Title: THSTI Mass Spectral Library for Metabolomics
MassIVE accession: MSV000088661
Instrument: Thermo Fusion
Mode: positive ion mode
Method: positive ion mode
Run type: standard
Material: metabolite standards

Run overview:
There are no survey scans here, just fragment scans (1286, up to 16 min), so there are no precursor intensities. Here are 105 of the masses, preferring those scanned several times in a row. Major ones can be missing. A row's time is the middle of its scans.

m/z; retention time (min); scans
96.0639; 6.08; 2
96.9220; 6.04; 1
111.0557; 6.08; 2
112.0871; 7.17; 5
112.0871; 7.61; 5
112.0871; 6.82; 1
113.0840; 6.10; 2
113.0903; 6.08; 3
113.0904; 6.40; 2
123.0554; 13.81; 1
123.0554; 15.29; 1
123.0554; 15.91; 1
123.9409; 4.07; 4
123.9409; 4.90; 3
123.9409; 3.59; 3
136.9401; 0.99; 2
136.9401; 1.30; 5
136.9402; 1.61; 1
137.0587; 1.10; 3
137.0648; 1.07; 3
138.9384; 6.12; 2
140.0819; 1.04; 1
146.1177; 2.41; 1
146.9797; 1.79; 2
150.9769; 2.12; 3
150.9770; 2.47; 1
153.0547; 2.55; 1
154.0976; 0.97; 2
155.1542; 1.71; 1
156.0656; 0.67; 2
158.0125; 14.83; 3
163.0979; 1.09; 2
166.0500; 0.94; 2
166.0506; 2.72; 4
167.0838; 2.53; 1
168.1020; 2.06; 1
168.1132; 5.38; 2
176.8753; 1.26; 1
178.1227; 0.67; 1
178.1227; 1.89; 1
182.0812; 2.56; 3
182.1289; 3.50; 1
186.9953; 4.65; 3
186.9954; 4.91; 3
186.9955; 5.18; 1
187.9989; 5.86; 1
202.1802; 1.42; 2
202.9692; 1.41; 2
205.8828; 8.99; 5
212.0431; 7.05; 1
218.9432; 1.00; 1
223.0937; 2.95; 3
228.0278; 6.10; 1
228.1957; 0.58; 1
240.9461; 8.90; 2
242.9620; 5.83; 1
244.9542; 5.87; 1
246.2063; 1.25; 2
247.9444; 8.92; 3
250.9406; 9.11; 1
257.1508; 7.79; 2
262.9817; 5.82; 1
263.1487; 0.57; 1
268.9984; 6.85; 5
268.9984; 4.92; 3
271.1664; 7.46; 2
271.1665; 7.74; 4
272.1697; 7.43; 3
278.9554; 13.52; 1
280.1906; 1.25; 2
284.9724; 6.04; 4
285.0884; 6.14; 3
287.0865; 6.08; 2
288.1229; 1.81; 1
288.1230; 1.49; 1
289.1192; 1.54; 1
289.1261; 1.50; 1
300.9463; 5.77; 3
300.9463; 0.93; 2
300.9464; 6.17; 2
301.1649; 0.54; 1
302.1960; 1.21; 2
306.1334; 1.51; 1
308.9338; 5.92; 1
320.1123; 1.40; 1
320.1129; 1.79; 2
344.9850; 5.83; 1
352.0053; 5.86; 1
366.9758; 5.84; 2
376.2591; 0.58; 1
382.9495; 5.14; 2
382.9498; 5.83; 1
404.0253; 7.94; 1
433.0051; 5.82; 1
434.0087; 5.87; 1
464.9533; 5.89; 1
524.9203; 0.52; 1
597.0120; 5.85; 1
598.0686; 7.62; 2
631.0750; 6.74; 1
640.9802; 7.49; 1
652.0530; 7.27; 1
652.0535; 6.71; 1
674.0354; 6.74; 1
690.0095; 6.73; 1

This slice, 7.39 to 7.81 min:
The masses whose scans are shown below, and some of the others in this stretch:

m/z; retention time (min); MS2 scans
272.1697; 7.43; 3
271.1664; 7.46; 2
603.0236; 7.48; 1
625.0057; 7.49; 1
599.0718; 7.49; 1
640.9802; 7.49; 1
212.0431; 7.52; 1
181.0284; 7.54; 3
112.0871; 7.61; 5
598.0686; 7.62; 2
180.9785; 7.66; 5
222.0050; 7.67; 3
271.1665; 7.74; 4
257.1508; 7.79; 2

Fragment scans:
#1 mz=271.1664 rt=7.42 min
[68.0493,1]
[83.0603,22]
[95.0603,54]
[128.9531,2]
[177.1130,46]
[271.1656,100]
C14H19N6+; most likely C14H18N6 as [M+H]+. No structure assigned. Estimated probability 0.97.
Annotated peaks: 271.1656: C14H19N6+ (precursor); 95.0603: C5H7N2+ (loss of C9H12N4); 83.0603: C4H7N2+ (loss of C10H12N4)

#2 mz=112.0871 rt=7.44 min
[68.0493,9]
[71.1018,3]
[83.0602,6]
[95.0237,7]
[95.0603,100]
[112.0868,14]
Likely Histamine, NCCc1c[nH]cn1 (C5H9N3, [M+H]+). Estimated probability 0.83. Likely class: Organonitrogen compounds.
Possible structures for C5H9N3 [M+H]+ (probability): Histamine, NCCc1c[nH]cn1, p=0.83; something else, p=0.17
Annotated peaks: 112.0868: C5H10N3+ (precursor); 95.0603: C5H7N2+ (loss of NH3); 83.0602: C4H7N2+ (loss of CH3N); 68.0493: C4H6N+ (loss of CH4N2)

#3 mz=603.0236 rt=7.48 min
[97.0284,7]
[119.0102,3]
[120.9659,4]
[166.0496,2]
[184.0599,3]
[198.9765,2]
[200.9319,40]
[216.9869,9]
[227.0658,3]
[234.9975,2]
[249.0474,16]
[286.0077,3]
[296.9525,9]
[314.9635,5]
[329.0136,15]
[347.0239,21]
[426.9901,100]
[M+Na]+ of C15H22N2O18P2; a weak lead is Uridine 5'-diphosphoglucuronic acid, O=C(O)C1OC(OP(=O)(O)OP(=O)(O)OCC2OC(n3ccc(=O)[nH]c3=O)C(O)C2O)C(O)C(O)C1O or something close to it. Estimated probability 0.53.
Annotated peaks: 216.9869: C5H7NaO6P+; 97.0284: C5H5O2+

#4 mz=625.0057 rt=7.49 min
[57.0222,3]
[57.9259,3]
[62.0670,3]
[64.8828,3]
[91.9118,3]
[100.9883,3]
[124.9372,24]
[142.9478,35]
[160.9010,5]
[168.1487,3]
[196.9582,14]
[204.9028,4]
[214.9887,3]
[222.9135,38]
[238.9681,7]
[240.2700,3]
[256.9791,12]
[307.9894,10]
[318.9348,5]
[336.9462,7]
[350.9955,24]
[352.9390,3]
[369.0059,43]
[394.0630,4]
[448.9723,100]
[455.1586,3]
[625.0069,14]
Appears at about the same time as scan 3, and the two masses fit one molecule, C15H22N2O18P2, as [M+Na]+ there and [M+2Na-H]+ here. Going by this scan only: Reads as inorganic or metal-containing ion. Estimated probability 0.65.

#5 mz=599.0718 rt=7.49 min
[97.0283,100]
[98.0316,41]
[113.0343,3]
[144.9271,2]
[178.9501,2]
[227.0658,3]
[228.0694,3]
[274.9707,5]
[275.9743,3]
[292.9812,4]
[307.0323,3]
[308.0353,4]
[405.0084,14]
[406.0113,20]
C15H26N3O18P2+; most likely C15H22N2O18P2 as [M+NH4]+. No structure assigned. Estimated probability 0.90. Likely class: Pyrimidine nucleotides. The selected precursor is its M+1 isotope peak.

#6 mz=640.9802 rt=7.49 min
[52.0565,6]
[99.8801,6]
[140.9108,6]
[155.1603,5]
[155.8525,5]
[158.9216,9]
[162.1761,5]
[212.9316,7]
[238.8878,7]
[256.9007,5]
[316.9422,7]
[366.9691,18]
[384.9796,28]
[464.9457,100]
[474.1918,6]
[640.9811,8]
Tentative composition C15H21KN2NaO18P2+. Another ion of the same compound would help confirm this. Estimated probability 0.85.
Annotated peaks: 640.9811: C15H21KN2NaO18P2+ (precursor); 212.9316: CH4NaO7P2+

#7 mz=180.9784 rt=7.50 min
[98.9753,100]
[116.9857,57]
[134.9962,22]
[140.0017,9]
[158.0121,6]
Reads as inorganic or metal-containing ion. Estimated probability 0.80.

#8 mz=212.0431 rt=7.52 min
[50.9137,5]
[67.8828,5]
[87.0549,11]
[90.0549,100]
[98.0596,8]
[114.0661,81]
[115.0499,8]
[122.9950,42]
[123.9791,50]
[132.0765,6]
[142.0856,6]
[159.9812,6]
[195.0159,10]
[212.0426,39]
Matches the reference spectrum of Phosphocreatine. Formula C4H10N3O5P, ion [M+H]+, structure CN(CC(=O)O)C(=N)NP(=O)(O)O. Class: Organic acids and derivatives / Carboxylic acids and derivatives.
Annotated peaks: 212.0426: C4H11N3O5P+ (precursor); 195.0159: C4H8N2O5P+ (loss of NH3); 132.0765: C4H10N3O2+ (*NC(=N)N(C)CC(=O)O); 123.9791: CH3NO4P+ (loss of C3H8N2O); 115.0499: C4H7N2O2+ (*C(=N)N(C)CC(=O)O); 114.0661: C4H8N3O+ (loss of H3PO4); 90.0549: C3H8NO2+ (loss of CH3N2O3P); 87.0549: C3H7N2O+ (loss of CH4NO4P)

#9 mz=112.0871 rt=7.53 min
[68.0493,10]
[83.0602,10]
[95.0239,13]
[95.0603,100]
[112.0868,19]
Likely Histamine, NCCc1c[nH]cn1 (C5H9N3, [M+H]+). Estimated probability 0.83.
Possible structures for C5H9N3 [M+H]+ (probability): Histamine, NCCc1c[nH]cn1, p=0.83; something else, p=0.17
Annotated peaks: 112.0868: C5H10N3+ (precursor); 95.0603: C5H7N2+ (loss of NH3); 83.0602: C4H7N2+ (loss of CH3N); 68.0493: C4H6N+ (loss of CH4N2)

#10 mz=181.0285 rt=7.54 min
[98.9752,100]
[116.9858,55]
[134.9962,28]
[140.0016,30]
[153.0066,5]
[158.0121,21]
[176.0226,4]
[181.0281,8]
Probably not a sample metabolite as such: calcium adduct ion, CaC6H9N2O2+. Estimated probability 0.89.

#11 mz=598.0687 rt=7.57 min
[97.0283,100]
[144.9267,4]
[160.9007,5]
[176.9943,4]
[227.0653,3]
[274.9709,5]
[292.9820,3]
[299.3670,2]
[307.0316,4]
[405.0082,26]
C15H26N3O18P2+; most likely C15H22N2O18P2 as [M+NH4]+. No structure assigned. Estimated probability 0.96. Likely class: Pyrimidine nucleotides.
Annotated peaks: 405.0082: C9H15N2O12P2+ (loss of C6H11NO6); 274.9709: C5H9O9P2+; 176.9943: C5H6O5P+; 97.0283: C5H5O2+

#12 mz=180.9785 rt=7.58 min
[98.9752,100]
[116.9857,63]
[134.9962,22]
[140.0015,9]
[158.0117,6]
Reads as inorganic or metal-containing ion. Estimated probability 0.80.

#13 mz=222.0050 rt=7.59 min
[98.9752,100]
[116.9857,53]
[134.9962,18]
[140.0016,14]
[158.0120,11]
Probably not a sample metabolite as such: calcium adduct ion, CaC6H9NO4Na+. Estimated probability 0.94.

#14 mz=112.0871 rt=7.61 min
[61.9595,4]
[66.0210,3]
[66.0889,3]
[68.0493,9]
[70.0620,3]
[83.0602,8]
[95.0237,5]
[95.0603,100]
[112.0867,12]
Likely Histamine, NCCc1c[nH]cn1 (C5H9N3, [M+H]+). Estimated probability 0.82.
Possible structures for C5H9N3 [M+H]+ (probability): Histamine, NCCc1c[nH]cn1, p=0.82; something else, p=0.18
Annotated peaks: 112.0867: C5H10N3+ (precursor); 95.0603: C5H7N2+ (loss of NH3); 83.0602: C4H7N2+ (loss of CH3N); 68.0493: C4H6N+ (loss of CH4N2)

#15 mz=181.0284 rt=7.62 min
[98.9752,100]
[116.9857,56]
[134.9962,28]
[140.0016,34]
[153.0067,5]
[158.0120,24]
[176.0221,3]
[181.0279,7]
Probably not a sample metabolite as such: calcium adduct ion, CaC6H9N2O2+. Estimated probability 0.89.

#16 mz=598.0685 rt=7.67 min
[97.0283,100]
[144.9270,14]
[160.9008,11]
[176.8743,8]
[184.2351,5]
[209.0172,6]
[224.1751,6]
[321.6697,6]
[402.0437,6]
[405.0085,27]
[M+NH4]+ of C15H22N2O18P2; a weak lead is Uridine 5'-diphosphoglucuronic acid, O=C(O)C1OC(OP(=O)(O)OP(=O)(O)OCC2OC(n3ccc(=O)[nH]c3=O)C(O)C2O)C(O)C(O)C1O or something close to it. Estimated probability 0.52.
Annotated peaks: 405.0085: C9H15N2O12P2+ (loss of C6H11NO6); 402.0437: C11H17NO13P+ (loss of C4H9N2O5P); 224.1751: C12H22N3O+; 97.0283: C5H5O2+

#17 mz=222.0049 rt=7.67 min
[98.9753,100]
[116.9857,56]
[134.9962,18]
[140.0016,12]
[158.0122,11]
Probably not a sample metabolite as such: calcium adduct ion, CaC6H9NO4Na+. Estimated probability 0.94.

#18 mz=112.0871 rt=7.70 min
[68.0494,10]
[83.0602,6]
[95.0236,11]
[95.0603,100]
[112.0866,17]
Likely Histamine, NCCc1c[nH]cn1 (C5H9N3, [M+H]+). Estimated probability 0.83. Likely class: Organonitrogen compounds.
Possible structures for C5H9N3 [M+H]+ (probability): Histamine, NCCc1c[nH]cn1, p=0.83; something else, p=0.17
Annotated peaks: 112.0866: C5H10N3+ (precursor); 95.0603: C5H7N2+ (loss of NH3); 83.0602: C4H7N2+ (loss of CH3N); 68.0494: C4H6N+ (loss of CH4N2)

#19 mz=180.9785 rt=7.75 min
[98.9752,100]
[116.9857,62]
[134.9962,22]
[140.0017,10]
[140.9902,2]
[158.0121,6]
Reads as inorganic or metal-containing ion. Estimated probability 0.80.

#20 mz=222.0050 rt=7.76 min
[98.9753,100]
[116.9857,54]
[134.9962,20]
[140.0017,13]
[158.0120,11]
Probably not a sample metabolite as such: calcium adduct ion, CaC6H9NO4Na+. Estimated probability 0.94.

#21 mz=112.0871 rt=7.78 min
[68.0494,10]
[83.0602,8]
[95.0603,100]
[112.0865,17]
Likely Histamine, NCCc1c[nH]cn1 (C5H9N3, [M+H]+). Estimated probability 0.83. Likely class: Organonitrogen compounds.
Possible structures for C5H9N3 [M+H]+ (probability): Histamine, NCCc1c[nH]cn1, p=0.83; something else, p=0.17
Annotated peaks: 112.0865: C5H10N3+ (precursor); 95.0603: C5H7N2+ (loss of NH3); 83.0602: C4H7N2+ (loss of CH3N); 68.0494: C4H6N+ (loss of CH4N2)

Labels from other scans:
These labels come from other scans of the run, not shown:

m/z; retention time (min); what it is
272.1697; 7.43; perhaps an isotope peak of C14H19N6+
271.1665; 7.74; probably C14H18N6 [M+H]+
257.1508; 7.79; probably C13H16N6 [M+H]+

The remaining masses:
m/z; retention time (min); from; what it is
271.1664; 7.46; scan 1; probably C14H18N6 [M+H]+
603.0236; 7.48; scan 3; tentatively Uridine 5'-diphosphoglucuronic acid or an isomer, C15H22N2O18P2 [M+Na]+
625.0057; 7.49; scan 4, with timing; probably [M+2Na-H]+ of the molecule that gives 603.0236 (tentatively Uridine 5'-diphosphoglucuronic acid or an isomer)
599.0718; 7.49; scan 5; perhaps an isotope peak of C15H26N3O18P2+
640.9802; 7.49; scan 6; tentatively C15H21KN2NaO18P2+
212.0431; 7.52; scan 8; putatively Phosphocreatine, C4H10N3O5P [M+H]+
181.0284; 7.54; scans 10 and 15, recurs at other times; probably a calcium adduct ion (perhaps background, or a peak's tail)
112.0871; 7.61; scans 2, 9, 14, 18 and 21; likely Histamine, C5H9N3 [M+H]+
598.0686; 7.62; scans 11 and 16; tentatively Uridine 5'-diphosphoglucuronic acid or an isomer, C15H22N2O18P2 [M+NH4]+
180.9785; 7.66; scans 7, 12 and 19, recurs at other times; probably an inorganic or metal-containing ion (perhaps background, or a peak's tail)
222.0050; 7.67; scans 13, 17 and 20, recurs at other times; probably a calcium adduct ion (perhaps background, or a peak's tail)

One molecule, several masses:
- At 7.48 min, 2 masses probably come from one molecule, tentatively Uridine 5'-diphosphoglucuronic acid or an isomer (C15H22N2O18P2): 603.0236 [M+Na]+ and 625.0057 [M+2Na-H]+.